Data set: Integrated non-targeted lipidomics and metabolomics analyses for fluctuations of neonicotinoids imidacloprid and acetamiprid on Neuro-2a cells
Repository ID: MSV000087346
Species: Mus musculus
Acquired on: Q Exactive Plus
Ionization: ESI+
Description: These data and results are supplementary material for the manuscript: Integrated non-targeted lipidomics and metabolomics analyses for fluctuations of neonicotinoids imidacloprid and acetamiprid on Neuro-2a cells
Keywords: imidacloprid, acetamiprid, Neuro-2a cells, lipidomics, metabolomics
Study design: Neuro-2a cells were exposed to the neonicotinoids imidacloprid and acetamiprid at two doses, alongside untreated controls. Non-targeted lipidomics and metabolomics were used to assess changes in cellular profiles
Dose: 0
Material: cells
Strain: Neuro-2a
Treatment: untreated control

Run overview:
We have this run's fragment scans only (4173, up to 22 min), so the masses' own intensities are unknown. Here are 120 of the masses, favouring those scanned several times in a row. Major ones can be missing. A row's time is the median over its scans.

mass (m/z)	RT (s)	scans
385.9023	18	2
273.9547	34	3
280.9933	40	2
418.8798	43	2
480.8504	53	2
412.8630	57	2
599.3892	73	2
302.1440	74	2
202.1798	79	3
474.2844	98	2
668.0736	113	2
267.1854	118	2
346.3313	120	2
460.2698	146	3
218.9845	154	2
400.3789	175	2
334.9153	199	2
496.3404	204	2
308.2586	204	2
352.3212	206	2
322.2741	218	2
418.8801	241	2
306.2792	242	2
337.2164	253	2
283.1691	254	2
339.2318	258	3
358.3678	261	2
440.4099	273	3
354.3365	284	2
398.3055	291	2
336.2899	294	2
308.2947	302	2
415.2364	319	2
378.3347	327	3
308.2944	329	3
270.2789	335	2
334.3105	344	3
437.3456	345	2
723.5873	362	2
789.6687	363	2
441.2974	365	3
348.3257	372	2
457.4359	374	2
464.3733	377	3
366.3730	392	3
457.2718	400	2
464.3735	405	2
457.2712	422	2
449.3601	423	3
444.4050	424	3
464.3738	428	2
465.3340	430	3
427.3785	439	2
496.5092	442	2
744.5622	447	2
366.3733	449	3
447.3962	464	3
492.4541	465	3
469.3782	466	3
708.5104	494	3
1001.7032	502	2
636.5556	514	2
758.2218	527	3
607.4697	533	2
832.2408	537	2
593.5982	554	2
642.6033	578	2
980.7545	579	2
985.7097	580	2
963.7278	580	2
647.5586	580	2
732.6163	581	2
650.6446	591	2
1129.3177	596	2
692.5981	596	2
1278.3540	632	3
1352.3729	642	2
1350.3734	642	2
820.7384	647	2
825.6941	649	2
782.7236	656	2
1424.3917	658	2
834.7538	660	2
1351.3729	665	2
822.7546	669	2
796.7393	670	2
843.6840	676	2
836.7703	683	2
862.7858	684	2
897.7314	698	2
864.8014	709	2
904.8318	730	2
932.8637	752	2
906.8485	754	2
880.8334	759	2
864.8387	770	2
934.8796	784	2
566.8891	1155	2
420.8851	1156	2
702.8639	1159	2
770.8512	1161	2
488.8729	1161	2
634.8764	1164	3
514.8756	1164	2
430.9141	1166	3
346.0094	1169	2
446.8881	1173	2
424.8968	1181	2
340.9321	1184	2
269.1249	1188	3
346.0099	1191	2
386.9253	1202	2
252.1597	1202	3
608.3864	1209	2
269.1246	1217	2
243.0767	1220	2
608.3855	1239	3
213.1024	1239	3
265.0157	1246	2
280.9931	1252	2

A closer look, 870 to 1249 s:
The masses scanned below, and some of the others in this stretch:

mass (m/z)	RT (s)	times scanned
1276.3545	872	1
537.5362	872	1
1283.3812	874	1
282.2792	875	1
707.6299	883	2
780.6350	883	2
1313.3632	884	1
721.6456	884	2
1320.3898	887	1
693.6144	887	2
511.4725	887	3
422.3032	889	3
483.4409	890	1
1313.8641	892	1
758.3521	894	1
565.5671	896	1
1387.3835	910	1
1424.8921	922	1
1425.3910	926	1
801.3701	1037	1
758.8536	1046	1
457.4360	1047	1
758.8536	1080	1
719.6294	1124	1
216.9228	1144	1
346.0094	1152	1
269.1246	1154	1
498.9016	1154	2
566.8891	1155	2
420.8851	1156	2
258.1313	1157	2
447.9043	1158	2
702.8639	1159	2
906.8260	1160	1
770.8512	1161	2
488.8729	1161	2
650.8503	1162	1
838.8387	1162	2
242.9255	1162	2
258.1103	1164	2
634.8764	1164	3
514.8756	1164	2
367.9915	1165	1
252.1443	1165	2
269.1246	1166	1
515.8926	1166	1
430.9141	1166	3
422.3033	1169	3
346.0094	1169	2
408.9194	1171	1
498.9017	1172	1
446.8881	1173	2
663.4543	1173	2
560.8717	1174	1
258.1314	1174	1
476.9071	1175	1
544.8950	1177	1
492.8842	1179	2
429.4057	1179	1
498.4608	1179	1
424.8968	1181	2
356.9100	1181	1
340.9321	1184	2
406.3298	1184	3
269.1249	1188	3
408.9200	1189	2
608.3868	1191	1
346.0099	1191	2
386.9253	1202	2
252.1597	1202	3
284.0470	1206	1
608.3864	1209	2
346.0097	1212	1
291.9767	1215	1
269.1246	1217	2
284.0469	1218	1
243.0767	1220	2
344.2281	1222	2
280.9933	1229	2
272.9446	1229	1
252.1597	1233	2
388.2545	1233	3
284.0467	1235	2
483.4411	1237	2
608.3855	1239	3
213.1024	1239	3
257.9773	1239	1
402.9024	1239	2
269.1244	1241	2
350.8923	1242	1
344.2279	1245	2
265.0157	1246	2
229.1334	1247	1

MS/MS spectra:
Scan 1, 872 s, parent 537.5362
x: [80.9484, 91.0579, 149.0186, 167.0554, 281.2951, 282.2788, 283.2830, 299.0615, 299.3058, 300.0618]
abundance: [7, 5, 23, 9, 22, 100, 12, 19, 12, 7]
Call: The ion is C34H69N2O2+. This scan alone may not settle the call.

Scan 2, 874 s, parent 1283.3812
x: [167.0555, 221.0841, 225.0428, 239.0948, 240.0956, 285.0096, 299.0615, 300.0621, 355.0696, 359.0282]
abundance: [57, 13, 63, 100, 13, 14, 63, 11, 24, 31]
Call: Reads as siloxane background ion.

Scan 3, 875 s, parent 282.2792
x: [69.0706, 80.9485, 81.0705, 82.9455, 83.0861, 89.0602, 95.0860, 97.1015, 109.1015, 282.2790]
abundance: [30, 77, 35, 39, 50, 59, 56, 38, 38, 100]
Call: The ion is C18H36NO+. May be an in-source fragment.

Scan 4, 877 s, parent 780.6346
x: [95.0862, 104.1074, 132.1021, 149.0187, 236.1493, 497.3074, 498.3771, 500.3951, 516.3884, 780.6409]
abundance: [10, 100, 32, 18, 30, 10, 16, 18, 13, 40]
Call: C46H86NO8+; most likely C46H85NO8 as [M+H]+. No structure assigned.

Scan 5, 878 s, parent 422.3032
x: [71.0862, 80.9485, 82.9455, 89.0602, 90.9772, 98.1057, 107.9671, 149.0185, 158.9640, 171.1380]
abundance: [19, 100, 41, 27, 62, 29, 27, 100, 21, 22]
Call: Small ions: 89.0602 C4H9O2+, 71.0862 C5H11+. Often a marker: 89.0602 (polyethylene glycol unit); isomers are possible. Formula: undetermined. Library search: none.

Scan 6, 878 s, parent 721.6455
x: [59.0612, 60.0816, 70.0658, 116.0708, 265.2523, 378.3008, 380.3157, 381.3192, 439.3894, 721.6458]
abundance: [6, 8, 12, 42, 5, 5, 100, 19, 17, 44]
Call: Small ions: 116.0708 C5H10NO2+, 70.0658 C4H8N+. Candidate ion formulas, none certain: C44H85N2O5+ 0.75. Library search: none.

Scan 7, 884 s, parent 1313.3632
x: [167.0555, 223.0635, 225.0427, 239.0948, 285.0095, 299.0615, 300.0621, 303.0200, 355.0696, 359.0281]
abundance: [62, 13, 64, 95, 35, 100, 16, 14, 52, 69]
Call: Reads as siloxane background ion.

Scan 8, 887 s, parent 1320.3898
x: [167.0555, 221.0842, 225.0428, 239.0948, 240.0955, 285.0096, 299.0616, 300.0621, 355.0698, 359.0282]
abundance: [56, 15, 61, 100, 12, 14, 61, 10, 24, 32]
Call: Reads as siloxane background ion.

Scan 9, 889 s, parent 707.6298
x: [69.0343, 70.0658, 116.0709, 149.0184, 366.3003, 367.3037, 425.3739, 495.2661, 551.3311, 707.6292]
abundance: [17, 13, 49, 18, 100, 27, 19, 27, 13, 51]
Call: Small ions: 116.0709 C5H10NO2+, 70.0658 C4H8N+, 69.0343 C4H5O+. Candidate ion formulas, none certain: C43H83N2O5+ 0.75. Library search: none.

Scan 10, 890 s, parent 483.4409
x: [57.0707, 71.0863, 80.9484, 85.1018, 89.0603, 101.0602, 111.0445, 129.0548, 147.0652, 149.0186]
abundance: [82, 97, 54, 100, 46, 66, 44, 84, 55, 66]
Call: C30H59O4+; most likely C30H58O4 as [M+H]+. No structure assigned.
Structure candidates for C30H58O4 [M+H]+, most likely first: 0.18 bis(10-methylundecyl) hexanedioate, CC(C)CCCCCCCCCOC(=O)CCCCC(=O)OCCCCCCCCCC(C)C; 0.11 didodecyl hexanedioate, CCCCCCCCCCCCOC(=O)CCCCC(=O)OCCCCCCCCCCCC; 0.71 not listed

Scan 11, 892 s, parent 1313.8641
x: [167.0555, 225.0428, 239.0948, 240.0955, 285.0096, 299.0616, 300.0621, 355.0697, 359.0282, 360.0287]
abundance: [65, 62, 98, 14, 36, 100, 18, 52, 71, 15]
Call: Reads as siloxane background ion.

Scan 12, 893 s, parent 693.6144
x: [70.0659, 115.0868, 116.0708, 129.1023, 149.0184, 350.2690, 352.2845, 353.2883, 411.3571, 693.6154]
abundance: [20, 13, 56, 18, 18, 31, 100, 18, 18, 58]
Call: Small ions: 129.1023 C6H13N2O+, 116.0708 C5H10NO2+, 115.0868 C5H11N2O+, 70.0659 C4H8N+. Often a marker: 70.0659 (proline immonium); isomers are possible. Candidate ion formulas, none certain: C42H81N2O5+ 0.70. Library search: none.

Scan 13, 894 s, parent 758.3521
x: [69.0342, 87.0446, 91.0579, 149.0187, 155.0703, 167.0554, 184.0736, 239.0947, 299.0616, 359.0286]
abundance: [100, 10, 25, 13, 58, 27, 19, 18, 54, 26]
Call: Small ions: 87.0446 C4H7O2+, 69.0342 C4H5O+. Formula: undetermined. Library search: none.

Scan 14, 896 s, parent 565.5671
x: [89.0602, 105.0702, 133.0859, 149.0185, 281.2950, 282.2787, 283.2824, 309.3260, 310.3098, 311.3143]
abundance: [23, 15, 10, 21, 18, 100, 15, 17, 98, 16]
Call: Peaks explained: 281.2950 C18H37N2+, 105.0702 C8H9+. The ion is C36H73N2O2+.

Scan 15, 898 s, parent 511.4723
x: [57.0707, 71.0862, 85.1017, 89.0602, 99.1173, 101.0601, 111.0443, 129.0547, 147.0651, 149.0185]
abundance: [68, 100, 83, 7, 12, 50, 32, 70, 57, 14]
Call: The ion is C32H63O4+. Likely class: Fatty Acyls. This scan alone may not settle the call.

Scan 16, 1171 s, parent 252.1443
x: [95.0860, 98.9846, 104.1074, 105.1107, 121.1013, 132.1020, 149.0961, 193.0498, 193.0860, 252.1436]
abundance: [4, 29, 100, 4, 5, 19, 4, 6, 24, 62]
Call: C10H22NO6+; most likely C10H22NO6 as [M]+. No structure assigned. This scan alone may not settle the call.
Structure candidates for C10H22NO6 [M]+, most likely first: 0.14 C[N+](C)(C)CCOC(=O)C(O)C(O)C(O)CO (in silico); 0.86 not listed

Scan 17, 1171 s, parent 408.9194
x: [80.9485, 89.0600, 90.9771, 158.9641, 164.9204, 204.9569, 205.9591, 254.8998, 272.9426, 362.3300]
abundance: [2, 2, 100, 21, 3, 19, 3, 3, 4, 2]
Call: Reads as inorganic or metal-containing ion.

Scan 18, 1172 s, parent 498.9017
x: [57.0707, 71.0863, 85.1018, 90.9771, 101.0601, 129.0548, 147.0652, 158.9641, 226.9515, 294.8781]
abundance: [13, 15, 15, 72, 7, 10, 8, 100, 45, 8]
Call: Reads as salt cluster ion.

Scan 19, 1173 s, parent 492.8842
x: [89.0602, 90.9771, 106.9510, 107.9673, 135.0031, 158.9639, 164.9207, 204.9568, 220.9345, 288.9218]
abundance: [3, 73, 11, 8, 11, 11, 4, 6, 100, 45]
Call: Reads as inorganic or metal-containing ion.

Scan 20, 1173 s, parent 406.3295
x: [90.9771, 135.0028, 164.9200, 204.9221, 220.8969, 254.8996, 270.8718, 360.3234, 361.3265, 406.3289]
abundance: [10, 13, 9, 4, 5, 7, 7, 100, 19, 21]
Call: Best ion formula, uncertain: C23H45NNaO3+. Another ion of the same compound would help confirm this.

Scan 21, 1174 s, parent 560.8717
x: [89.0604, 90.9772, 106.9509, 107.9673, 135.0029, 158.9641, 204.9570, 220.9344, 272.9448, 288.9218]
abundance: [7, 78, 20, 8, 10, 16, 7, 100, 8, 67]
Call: Reads as inorganic or metal-containing ion.

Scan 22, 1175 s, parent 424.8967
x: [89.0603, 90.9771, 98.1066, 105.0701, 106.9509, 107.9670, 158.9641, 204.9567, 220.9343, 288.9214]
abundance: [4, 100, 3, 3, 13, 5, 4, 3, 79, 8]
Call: Reads as inorganic or metal-containing ion.

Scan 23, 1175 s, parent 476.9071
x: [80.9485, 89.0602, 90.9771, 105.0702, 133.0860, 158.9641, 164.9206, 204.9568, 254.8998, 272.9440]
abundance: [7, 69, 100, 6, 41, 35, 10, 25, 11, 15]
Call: Reads as inorganic or metal-containing ion.

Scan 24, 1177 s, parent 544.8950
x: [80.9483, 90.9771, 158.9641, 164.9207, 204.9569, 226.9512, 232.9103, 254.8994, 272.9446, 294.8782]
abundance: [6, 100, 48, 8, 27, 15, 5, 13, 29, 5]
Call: Reads as inorganic or metal-containing ion.

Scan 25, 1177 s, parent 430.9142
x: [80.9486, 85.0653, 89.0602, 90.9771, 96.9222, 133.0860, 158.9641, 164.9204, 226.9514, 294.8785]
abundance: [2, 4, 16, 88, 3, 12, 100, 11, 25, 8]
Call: Reads as salt cluster ion.

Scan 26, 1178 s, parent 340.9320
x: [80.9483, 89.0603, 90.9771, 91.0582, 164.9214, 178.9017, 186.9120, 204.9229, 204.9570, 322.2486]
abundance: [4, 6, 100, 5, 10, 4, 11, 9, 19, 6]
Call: Reads as inorganic or metal-containing ion. This scan alone may not settle the call.

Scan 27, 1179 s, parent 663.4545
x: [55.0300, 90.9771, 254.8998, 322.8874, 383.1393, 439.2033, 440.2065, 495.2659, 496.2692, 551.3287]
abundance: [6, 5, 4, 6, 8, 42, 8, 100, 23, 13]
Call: Likely Tris(2,4-di-tert-butylphenyl)phosphate, CC(C)(C)c1ccc(OP(=O)(Oc2ccc(C(C)(C)C)cc2C(C)(C)C)Oc2ccc(C(C)(C)C)cc2C(C)(C)C)c(C(C)(C)C)c1 (C42H63O4P, [M+H]+).
Structure candidates for C42H63O4P [M+H]+, most likely first: 0.80 Tris(2,4-di-tert-butylphenyl)phosphate, CC(C)(C)c1ccc(OP(=O)(Oc2ccc(C(C)(C)C)cc2C(C)(C)C)Oc2ccc(C(C)(C)C)cc2C(C)(C)C)c(C(C)(C)C)c1; 0.20 not listed

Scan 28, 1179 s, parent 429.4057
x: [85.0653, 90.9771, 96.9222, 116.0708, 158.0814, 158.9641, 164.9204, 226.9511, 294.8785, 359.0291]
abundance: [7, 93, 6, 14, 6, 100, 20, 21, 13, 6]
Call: Small ions: 158.0814 C7H12NO3+, 116.0708 C5H10NO2+, 85.0653 C5H9O+. Formula: undetermined. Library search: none.

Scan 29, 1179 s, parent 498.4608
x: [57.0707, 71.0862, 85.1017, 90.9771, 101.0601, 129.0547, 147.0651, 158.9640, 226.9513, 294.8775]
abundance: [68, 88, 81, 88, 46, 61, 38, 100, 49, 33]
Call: Small ions: 129.0547 C6H9O3+, 101.0601 C5H9O2+, 85.1017 C6H13+, 71.0862 C5H11+. Formula: undetermined. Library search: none.

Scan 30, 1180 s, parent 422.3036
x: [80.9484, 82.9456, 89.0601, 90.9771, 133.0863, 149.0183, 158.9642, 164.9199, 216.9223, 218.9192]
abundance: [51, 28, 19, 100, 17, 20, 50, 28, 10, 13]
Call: Small ions: 133.0863 C6H13O3+, 89.0601 C4H9O2+. Often a marker: 133.0863 (polyethylene glycol unit), 89.0601 (polyethylene glycol unit); isomers are possible. Formula: undetermined. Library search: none.

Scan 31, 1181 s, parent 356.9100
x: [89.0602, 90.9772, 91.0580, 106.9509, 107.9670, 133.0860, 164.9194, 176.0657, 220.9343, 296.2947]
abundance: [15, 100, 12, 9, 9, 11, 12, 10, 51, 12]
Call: Small ions: 133.0860 C6H13O3+, 89.0602 C4H9O2+. Often a marker: 89.0602 (polyethylene glycol unit); isomers are possible. Formula: undetermined. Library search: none.

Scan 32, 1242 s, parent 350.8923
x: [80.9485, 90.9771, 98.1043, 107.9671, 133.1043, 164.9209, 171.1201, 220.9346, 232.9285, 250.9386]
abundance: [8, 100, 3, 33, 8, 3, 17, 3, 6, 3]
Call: Reads as inorganic or metal-containing ion.

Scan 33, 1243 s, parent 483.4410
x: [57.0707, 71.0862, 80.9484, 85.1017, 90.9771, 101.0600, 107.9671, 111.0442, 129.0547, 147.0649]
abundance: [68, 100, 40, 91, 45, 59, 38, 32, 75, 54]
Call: C30H59O4+; most likely C30H58O4 as [M+H]+. No structure assigned. Likely class: Fatty Acyls.
Structure candidates for C30H58O4 [M+H]+, most likely first: 0.18 bis(10-methylundecyl) hexanedioate, CC(C)CCCCCCCCCOC(=O)CCCCC(=O)OCCCCCCCCCC(C)C; 0.11 didodecyl hexanedioate, CCCCCCCCCCCCOC(=O)CCCCC(=O)OCCCCCCCCCCCC; 0.71 not listed

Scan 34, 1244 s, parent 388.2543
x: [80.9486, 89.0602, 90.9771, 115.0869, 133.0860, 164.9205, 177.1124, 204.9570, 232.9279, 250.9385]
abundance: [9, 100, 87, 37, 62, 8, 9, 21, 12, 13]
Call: Likely Octaethylene glycol, OCCOCCOCCOCCOCCOCCOCCOCCO (C16H34O9, [M+NH4]+). Some main peaks are unassigned, so the spectrum may be mixed.

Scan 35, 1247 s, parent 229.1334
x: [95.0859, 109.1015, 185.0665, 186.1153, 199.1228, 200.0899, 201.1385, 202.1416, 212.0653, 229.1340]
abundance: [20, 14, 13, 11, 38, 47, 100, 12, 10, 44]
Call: Neutral losses: CO to 201.1385, CH2O to 199.1228. Best ion formula, uncertain: C14H17N2O+.

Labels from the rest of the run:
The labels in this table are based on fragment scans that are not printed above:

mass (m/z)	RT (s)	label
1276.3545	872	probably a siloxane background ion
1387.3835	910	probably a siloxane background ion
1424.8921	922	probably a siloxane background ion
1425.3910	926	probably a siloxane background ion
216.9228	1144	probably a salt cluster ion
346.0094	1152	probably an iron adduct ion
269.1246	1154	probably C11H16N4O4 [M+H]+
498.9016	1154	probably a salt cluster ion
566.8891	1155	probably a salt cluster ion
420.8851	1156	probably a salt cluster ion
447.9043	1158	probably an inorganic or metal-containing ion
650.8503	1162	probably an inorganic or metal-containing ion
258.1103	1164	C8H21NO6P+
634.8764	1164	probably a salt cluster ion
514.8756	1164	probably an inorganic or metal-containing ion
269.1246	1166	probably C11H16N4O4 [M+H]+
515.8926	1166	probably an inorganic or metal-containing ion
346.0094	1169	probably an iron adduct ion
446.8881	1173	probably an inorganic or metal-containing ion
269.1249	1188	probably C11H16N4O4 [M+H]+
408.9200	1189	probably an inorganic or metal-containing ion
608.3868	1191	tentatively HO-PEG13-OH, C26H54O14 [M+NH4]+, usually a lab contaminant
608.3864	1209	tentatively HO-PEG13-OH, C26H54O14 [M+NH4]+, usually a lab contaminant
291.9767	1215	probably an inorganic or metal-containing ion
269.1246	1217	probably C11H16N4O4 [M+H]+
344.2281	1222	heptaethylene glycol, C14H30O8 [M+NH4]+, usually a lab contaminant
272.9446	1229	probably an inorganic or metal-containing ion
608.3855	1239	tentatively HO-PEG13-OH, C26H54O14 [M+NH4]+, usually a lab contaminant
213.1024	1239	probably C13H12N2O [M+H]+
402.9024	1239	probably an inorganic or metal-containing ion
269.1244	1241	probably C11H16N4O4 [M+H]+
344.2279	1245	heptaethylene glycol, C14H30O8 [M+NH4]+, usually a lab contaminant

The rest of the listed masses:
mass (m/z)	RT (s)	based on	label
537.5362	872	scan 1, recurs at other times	probably C34H69N2O2+ (perhaps background, or a peak's tail)
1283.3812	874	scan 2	probably a siloxane background ion
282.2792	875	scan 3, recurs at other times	C18H36NO+ (perhaps background, or a peak's tail)
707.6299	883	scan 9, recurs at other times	unknown (perhaps background, or a peak's tail)
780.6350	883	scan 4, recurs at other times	probably C46H85NO8 [M+H]+ (perhaps background, or a peak's tail)
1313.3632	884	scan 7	probably a siloxane background ion
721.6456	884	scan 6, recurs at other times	unknown (perhaps background, or a peak's tail)
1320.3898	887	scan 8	probably a siloxane background ion
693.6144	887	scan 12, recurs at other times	unknown (perhaps background, or a peak's tail)
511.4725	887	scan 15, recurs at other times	probably C32H63O4+ (perhaps background, or a peak's tail)
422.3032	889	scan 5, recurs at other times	unknown (perhaps background, or a peak's tail)
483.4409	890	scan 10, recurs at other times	probably C30H58O4 [M+H]+ (perhaps background, or a peak's tail)
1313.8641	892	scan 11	probably a siloxane background ion
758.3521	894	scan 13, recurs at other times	unknown (perhaps background, or a peak's tail)
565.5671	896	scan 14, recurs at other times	probably C36H73N2O2+ (perhaps background, or a peak's tail)
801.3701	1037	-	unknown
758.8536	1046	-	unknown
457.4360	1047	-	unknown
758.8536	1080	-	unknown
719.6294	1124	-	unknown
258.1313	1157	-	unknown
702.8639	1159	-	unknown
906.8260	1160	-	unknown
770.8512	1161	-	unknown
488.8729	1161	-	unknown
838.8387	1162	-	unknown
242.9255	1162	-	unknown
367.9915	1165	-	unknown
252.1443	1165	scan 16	probably C10H22NO6 [M]+
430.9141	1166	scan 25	probably a salt cluster ion
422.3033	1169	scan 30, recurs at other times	unknown (perhaps background, or a peak's tail)
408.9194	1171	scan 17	probably an inorganic or metal-containing ion
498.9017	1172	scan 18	probably a salt cluster ion
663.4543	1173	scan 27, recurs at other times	likely Tris(2,4-di-tert-butylphenyl)phosphate, C42H63O4P [M+H]+, usually a lab contaminant (perhaps background, or a peak's tail)
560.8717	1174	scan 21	probably an inorganic or metal-containing ion
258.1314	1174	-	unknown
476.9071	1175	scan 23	probably an inorganic or metal-containing ion
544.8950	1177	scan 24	probably an inorganic or metal-containing ion
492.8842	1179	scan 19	probably an inorganic or metal-containing ion
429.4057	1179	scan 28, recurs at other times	unknown (perhaps background, or a peak's tail)
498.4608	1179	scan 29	unknown
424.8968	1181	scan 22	probably an inorganic or metal-containing ion
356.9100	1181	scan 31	unknown
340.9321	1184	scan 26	probably an inorganic or metal-containing ion
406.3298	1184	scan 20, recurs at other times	tentatively C23H45NNaO3+ (perhaps background, or a peak's tail)
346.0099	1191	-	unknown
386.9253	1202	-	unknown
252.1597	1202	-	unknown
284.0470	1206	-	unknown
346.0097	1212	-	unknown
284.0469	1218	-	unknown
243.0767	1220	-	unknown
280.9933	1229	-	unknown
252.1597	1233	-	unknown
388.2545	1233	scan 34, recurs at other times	likely Octaethylene glycol, C16H34O9 [M+NH4]+ (the spectrum may be mixed), usually a lab contaminant (perhaps background, or a peak's tail)
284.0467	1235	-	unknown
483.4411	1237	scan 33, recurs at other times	probably C30H58O4 [M+H]+ (perhaps background, or a peak's tail)
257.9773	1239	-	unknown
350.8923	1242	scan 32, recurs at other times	probably an inorganic or metal-containing ion (perhaps background, or a peak's tail)
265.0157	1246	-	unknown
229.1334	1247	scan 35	tentatively C14H17N2O+